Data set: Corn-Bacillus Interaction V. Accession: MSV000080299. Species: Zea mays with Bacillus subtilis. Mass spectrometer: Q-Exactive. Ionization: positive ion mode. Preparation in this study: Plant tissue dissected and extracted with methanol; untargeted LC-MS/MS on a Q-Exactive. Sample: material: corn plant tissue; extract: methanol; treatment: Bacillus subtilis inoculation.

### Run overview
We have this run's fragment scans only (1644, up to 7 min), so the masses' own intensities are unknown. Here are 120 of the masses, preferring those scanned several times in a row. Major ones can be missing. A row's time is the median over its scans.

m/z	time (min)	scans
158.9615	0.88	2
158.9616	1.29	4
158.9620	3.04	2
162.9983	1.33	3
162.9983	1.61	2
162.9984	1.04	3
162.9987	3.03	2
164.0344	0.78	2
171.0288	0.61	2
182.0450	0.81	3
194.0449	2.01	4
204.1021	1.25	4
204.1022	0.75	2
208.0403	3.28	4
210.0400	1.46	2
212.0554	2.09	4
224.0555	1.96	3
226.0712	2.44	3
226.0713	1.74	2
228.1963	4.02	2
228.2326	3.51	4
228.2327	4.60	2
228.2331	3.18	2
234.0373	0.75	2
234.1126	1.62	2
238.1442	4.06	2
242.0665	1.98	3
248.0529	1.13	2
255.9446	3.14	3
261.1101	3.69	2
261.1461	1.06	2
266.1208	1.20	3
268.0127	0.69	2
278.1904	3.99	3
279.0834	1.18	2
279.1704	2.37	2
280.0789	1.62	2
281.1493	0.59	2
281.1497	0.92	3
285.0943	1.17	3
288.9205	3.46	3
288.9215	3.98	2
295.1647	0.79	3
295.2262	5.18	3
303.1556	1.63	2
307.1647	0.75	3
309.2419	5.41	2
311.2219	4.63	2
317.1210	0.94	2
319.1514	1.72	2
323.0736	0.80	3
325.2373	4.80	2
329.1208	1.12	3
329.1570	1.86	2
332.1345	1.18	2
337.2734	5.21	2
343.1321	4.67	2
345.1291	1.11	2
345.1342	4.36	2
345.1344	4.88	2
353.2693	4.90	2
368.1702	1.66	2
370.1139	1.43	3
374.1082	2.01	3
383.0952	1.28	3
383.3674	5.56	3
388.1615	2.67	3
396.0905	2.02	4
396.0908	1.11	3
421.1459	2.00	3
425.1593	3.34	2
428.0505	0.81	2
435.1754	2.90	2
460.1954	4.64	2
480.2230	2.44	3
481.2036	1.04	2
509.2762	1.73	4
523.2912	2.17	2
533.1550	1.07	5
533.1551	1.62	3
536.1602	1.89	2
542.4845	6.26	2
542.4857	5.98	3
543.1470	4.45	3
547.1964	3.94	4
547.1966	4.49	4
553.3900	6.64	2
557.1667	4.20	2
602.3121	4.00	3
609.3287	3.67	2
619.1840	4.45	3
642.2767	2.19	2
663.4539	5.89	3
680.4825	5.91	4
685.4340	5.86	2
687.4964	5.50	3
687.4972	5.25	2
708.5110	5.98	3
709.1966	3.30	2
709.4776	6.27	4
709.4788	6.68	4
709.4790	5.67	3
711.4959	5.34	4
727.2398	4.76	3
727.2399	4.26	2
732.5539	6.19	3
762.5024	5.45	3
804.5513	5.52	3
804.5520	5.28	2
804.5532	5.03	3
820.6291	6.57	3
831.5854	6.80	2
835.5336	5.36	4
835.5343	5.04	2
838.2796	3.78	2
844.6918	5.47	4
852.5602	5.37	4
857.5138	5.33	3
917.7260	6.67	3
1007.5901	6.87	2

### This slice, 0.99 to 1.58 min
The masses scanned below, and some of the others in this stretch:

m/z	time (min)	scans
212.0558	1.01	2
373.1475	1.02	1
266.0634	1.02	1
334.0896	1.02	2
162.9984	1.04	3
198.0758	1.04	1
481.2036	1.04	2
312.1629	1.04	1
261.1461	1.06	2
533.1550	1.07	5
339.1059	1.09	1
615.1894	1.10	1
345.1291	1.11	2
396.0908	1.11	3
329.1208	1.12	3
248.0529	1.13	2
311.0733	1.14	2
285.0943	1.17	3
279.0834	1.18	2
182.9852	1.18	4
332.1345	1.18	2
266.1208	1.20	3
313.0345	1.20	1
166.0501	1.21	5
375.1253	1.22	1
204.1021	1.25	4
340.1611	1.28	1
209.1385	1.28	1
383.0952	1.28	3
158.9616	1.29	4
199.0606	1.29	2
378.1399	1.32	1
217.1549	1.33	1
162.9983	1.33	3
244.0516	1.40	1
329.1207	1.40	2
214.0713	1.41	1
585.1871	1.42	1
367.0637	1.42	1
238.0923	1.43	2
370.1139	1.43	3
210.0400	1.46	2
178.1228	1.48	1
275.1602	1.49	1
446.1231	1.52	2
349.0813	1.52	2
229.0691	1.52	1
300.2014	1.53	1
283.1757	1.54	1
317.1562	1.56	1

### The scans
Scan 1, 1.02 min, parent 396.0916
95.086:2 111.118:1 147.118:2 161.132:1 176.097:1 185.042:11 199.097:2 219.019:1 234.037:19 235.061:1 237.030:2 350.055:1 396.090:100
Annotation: Likely formula C15H19NO10 ([M+Na]+, ion C15H19NNaO10+). This scan alone may not settle the call. Confidence 0.88.
Possible structures for C15H19NO10 [M+Na]+ (probability):
DIMBOA + O-Hex, COc1ccc2c(c1)OC(OC1OC(CO)C(O)C(O)C1O)C(=O)N2O, p=0.18
COC(=O)CC(C=CC(=O)O)=C(C#N)OC1OC(CO)C(O)C(O)C1O, p=0.07
other, p=0.75
Peak formulas, by exact mass:
m/z 396.090 precursor
m/z 235.061 C12H11O5+
m/z 234.037 C9H9NNaO5+
m/z 199.097 C10H15O4+
m/z 185.042 C6H10NaO5+
m/z 161.132 C12H17+
m/z 95.086 C7H11+

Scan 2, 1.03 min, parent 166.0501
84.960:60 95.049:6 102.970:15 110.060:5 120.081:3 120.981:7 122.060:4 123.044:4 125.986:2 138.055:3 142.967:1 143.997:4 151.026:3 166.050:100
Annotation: Ion formula C8H8NO3+; adduct and structure open. May be an in-source fragment.

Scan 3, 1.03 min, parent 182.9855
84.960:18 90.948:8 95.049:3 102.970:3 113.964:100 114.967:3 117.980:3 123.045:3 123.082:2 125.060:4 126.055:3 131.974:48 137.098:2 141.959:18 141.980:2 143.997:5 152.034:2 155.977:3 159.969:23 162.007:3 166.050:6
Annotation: Likely inorganic or metal-containing ion. Confidence 0.80.

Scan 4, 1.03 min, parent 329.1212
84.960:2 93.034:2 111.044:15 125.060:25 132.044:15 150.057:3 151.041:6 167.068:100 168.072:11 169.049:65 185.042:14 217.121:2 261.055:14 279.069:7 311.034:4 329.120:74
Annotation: Likely formula C13H22O8 ([M+Na]+, ion C13H22NaO8+). Confidence 0.81.
Peak formulas, by exact mass:
m/z 329.120 precursor
m/z 185.042 C6H10NaO5+
m/z 169.049 C8H9O4+
m/z 167.068 C7H12NaO3+
m/z 125.060 C7H9O2+
m/z 111.044 C6H7O2+

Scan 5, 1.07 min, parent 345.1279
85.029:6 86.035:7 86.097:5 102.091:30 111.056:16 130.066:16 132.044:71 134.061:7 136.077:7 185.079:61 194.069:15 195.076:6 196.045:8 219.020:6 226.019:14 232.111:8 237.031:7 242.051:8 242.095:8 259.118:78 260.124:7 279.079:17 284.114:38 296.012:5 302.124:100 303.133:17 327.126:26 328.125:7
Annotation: Low-mass fragments fit 111.056 C5H7N2O+, 86.097 C5H12N+, 85.029 C4H5O2+. Formula: undetermined. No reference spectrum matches.

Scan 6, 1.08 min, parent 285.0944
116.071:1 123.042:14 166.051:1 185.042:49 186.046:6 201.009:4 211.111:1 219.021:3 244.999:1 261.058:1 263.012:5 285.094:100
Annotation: Likely formula C11H18O7 ([M+Na]+, ion C11H18NaO7+). This scan alone may not settle the call. Confidence 0.81.
Peak formulas, by exact mass:
m/z 285.094 precursor
m/z 185.042 C6H10NaO5+
m/z 123.042 C5H8NaO2+

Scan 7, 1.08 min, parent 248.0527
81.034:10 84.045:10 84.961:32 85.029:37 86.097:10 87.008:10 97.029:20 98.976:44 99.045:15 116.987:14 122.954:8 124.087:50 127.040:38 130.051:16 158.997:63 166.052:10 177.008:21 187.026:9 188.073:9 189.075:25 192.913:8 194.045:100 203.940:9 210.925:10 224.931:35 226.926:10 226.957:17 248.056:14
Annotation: Best ion formula, uncertain: C10H11NNaO5+. This ion alone may not settle the call. Much of the strong signal is not assigned to this ion.

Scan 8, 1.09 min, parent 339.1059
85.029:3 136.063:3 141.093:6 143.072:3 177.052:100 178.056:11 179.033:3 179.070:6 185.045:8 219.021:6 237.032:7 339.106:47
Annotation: Likely formula C14H20O8 ([M+Na]+, ion C14H20NaO8+). Confidence 0.94.
Possible structures for C14H20O8 [M+Na]+ (probability):
CC(C)=C1OC(C)=C(OC2OC(CO)C(O)C(O)C2O)C1=O, p=0.10
other, p=0.90
Peak formulas, by exact mass:
m/z 339.106 precursor
m/z 185.045 C8H9O5+
m/z 179.070 C10H11O3+
m/z 177.052 C8H10NaO3+

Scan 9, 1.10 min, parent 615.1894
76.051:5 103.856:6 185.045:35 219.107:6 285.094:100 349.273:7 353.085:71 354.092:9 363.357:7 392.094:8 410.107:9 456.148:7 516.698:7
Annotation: Likely formula C25H36O16 ([M+Na]+, ion C25H36NaO16+). Confidence 0.85.
Peak formulas, by exact mass:
m/z 285.094 C11H18NaO7+
m/z 185.045 C8H9O5+

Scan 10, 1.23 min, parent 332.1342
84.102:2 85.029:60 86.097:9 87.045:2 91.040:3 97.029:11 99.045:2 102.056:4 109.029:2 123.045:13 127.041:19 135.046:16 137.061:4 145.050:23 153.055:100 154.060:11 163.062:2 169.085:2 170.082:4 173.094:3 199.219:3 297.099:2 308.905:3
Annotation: Ion formula C14H22NO8+; adduct and structure open. Confidence 0.98.
Peak formulas, by exact mass:
m/z 153.055 C8H9O3+
m/z 145.050 C6H9O4+
m/z 97.029 C5H5O2+
m/z 85.029 C4H5O2+

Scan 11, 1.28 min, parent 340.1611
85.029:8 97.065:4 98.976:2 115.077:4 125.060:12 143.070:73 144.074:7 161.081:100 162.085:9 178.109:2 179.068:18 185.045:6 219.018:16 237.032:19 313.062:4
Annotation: Likely formula C13H22O9 ([M+NH4]+, ion C13H26NO9+). Confidence 0.96.
Peak formulas, by exact mass:
m/z 185.045 C8H9O5+
m/z 161.081 C7H13O4+
m/z 143.070 C7H11O3+
m/z 125.060 C7H9O2+
m/z 97.065 C6H9O+
m/z 85.029 C4H5O2+

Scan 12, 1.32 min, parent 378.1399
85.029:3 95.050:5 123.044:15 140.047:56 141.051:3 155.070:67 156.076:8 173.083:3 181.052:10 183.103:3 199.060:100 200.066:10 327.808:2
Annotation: [M+NH4]+ of C15H20O10: Glucosyringic acid, COc1cc(C(=O)O)cc(OC)c1OC1OC(CO)C(O)C(O)C1O, or an isomer much like it. Confidence 0.94. Class: Tannins.
Possible structures for C15H20O10 [M+NH4]+ (probability):
Glucosyringic acid, COc1cc(C(=O)O)cc(OC)c1OC1OC(CO)C(O)C(O)C1O, p=0.40
Benzoic acid + 1O, 2MeO, O-Hex, COc1cc(C(=O)OC2OC(CO)C(O)C(O)C2O)cc(OC)c1O, p=0.12
other, p=0.48
Peak formulas, by exact mass:
m/z 199.060 C9H11O5+
m/z 181.052 C12H7NO+•
m/z 155.070 C8H11O3+
m/z 140.047 C7H8O3+•
m/z 123.044 C7H7O2+
m/z 95.050 C6H7O+

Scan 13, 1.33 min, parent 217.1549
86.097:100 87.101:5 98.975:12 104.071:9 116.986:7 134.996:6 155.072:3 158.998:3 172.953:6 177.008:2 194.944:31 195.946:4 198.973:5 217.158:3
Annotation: Likely formula C10H20N2O3 ([M+H]+, ion C10H21N2O3+). Confidence 0.97. Class: Carboxylic acids and derivatives.
Peak formulas, by exact mass:
m/z 104.071 C4H10NO2+
m/z 86.097 C5H12N+

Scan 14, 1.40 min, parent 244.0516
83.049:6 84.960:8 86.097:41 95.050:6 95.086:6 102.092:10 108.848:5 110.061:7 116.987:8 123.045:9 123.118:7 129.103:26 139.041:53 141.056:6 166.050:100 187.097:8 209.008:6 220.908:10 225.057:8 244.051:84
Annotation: Formula: undetermined. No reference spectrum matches.

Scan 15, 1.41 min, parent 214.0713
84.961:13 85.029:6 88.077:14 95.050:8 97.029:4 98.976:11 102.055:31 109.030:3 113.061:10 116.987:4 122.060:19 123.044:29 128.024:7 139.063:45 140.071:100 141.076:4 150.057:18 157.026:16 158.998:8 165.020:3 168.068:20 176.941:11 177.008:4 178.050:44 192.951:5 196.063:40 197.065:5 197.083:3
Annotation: Likely formula C9H11NO5 ([M+H]+, ion C9H12NO5+). Confidence 0.94.
Peak formulas, by exact mass:
m/z 178.050 C9H8NO3+
m/z 140.071 C7H10NO2+
m/z 139.063 C7H9NO2+•
m/z 123.044 C7H7O2+
m/z 122.060 C7H8NO+
m/z 102.055 C4H8NO2+
m/z 95.050 C6H7O+
m/z 85.029 C4H5O2+

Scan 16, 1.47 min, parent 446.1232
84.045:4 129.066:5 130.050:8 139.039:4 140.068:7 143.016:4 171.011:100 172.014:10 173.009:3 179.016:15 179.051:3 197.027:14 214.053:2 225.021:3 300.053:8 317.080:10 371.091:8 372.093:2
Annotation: Likely formula C17H23N3O9S ([M+H]+, ion C17H24N3O9S+). Confidence 0.99. Class: Carboxylic acids and derivatives.
Possible structures for C17H23N3O9S [M+H]+ (probability):
COc1cc(O)cc(SCC(NC(=O)CCC(N)C(=O)O)C(=O)NCC(=O)O)c1O, p=0.07
Cc1c(O)cc(O)c(O)c1SCC(NC(=O)CCC(N)C(=O)O)C(=O)NCC(=O)O (in silico), p=0.04
Cc1cc(O)c(O)c(O)c1SCC(NC(=O)CCC(N)C(=O)O)C(=O)NCC(=O)O (in silico), p=0.04
Cc1c(SCC(NC(=O)CCC(N)C(=O)O)C(=O)NCC(=O)O)cc(O)c(O)c1O (in silico), p=0.03
other, p=0.82
Peak formulas, by exact mass:
m/z 371.091 C15H19N2O7S+
m/z 317.080 C12H17N2O6S+
m/z 300.053 C12H14NO6S+
m/z 197.027 C9H9O3S+
m/z 179.016 C9H7O2S+
m/z 171.011 C7H7O3S+
m/z 143.016 C6H7O2S+
m/z 130.050 C5H8NO3+
m/z 129.066 C5H9N2O2+

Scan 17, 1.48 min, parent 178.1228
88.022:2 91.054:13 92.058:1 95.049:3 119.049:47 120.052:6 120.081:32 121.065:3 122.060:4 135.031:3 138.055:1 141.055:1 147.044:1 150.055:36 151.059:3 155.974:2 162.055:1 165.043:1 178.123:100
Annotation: Ion formula C11H16NO+; adduct and structure open. Confidence 0.96.
Peak formulas, by exact mass:
m/z 178.123 precursor
m/z 122.060 C7H8NO+
m/z 121.065 C8H9O+
m/z 120.081 C8H10N+
m/z 119.049 C8H7O+
m/z 95.049 C6H7O+
m/z 91.054 C7H7+

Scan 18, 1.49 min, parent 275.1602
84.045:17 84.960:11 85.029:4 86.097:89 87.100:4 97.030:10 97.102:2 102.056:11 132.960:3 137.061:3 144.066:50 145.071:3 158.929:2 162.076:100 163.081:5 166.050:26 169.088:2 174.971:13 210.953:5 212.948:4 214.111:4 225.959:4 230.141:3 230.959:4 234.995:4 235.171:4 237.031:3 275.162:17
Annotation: Likely formula C12H22N2O5 ([M+H]+, ion C12H23N2O5+). Confidence 0.99. Class: Carboxylic acids and derivatives.
Possible structures for C12H22N2O5 [M+H]+ (probability):
COC(=O)C(CCC(=O)O)NC(=O)C(N)CC(C)C (in silico), p=0.09
CCC(C)C(N)C(=O)NC(CCC(=O)O)C(=O)OC (in silico), p=0.03
other, p=0.88
Peak formulas, by exact mass:
m/z 275.162 precursor
m/z 162.076 C6H12NO4+
m/z 144.066 C6H10NO3+
m/z 102.056 C4H8NO2+
m/z 86.097 C5H12N+
m/z 85.029 C4H5O2+
m/z 84.045 C4H6NO+

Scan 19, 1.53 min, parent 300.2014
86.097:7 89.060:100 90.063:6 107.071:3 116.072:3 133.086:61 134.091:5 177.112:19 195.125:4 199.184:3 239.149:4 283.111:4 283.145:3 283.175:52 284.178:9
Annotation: C12H26O7, seen as [M+NH4]+; assigned to Hexaethylene glycol, OCCOCCOCCOCCOCCOCCO. Confidence 0.93. Class: Organooxygen compounds.
Possible structures for C12H26O7 [M+NH4]+ (probability):
Hexaethylene glycol, OCCOCCOCCOCCOCCOCCO, p=0.93
other, p=0.07
Peak formulas, by exact mass:
m/z 283.175 C12H27O7+
m/z 133.086 C6H13O3+ (piece *CCOCCOCCO)
m/z 89.060 C4H9O2+ (piece *CCOCCO)

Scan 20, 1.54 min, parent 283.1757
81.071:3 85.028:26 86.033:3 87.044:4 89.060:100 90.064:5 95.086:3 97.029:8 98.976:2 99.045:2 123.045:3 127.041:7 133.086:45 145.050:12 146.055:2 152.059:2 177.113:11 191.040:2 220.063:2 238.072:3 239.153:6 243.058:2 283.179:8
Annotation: Elutes with scan 19, and together they fit one molecule, C12H26O7, as [M+NH4]+ there and [M+H]+ here. [M+H]+ of C12H26O7, probably Hexaethylene glycol, OCCOCCOCCOCCOCCOCCO. Confidence 0.77. Class: Organooxygen compounds.
Possible structures for C12H26O7 [M+H]+ (probability):
Hexaethylene glycol, OCCOCCOCCOCCOCCOCCO, p=0.77
other, p=0.23
Peak formulas, by exact mass:
m/z 177.113 C8H17O4+ (piece *CCOCCOCCOCCO)
m/z 145.050 C6H9O4+
m/z 133.086 C6H13O3+ (piece *CCOCCOCCO)
m/z 97.029 C5H5O2+
m/z 89.060 C4H9O2+ (piece *CCOCCO)
m/z 85.028 C4H5O2+

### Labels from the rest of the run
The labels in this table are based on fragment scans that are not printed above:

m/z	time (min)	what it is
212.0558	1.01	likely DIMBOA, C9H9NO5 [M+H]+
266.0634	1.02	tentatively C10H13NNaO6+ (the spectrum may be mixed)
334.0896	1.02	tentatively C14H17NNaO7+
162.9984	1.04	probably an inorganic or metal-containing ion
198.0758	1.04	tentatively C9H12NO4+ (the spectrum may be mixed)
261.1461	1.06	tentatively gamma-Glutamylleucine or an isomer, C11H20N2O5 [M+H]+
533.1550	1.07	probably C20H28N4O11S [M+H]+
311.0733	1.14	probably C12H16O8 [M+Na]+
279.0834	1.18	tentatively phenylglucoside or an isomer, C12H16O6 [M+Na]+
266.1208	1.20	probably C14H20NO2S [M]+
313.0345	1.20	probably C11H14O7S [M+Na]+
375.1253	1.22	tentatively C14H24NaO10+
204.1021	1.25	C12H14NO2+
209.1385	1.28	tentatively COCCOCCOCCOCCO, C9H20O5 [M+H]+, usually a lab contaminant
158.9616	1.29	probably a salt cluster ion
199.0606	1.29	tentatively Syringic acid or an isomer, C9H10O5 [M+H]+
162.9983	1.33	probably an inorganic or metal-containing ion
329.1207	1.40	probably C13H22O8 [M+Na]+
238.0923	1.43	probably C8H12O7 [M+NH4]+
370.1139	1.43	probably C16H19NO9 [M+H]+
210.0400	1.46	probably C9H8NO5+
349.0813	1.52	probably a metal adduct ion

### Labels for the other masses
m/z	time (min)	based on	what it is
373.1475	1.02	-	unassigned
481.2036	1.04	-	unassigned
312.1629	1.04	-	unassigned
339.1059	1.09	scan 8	probably C14H20O8 [M+Na]+
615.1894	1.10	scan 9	probably C25H36O16 [M+Na]+
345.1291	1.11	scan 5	unassigned
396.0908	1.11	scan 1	probably C15H19NO10 [M+Na]+
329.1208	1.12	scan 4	probably C13H22O8 [M+Na]+
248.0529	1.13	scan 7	tentatively C10H11NNaO5+ (the spectrum may be mixed)
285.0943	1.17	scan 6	probably C11H18O7 [M+Na]+
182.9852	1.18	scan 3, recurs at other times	probably an inorganic or metal-containing ion (perhaps background, or a peak's tail)
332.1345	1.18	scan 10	C14H22NO8+
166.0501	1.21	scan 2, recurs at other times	probably C8H8NO3+ (perhaps background, or a peak's tail)
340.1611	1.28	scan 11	probably C13H22O9 [M+NH4]+
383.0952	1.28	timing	probably [M+Na]+ of the molecule that gives 378.1399 (Glucosyringic acid or an isomer)
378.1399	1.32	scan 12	Glucosyringic acid or an isomer, C15H20O10 [M+NH4]+
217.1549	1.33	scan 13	probably C10H20N2O3 [M+H]+
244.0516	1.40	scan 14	unassigned
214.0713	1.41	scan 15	probably C9H11NO5 [M+H]+
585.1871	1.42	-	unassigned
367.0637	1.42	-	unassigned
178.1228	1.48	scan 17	C11H16NO+
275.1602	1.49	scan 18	probably C12H22N2O5 [M+H]+
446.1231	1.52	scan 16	probably C17H23N3O9S [M+H]+
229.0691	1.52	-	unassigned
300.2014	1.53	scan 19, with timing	probably [M+NH4]+ of the molecule that gives 283.1757 (likely Hexaethylene glycol), usually a lab contaminant
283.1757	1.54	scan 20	likely Hexaethylene glycol, C12H26O7 [M+H]+, usually a lab contaminant
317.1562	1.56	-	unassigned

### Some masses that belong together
- At 1.32 min, 2 masses probably come from one molecule, Glucosyringic acid or an isomer (C15H20O10): 378.1399 [M+NH4]+ and 383.0952 [M+Na]+.
- At 1.54 min, 2 masses probably come from one molecule, likely Hexaethylene glycol (C12H26O7), usually a lab contaminant: 283.1757 [M+H]+ and 300.2014 [M+NH4]+.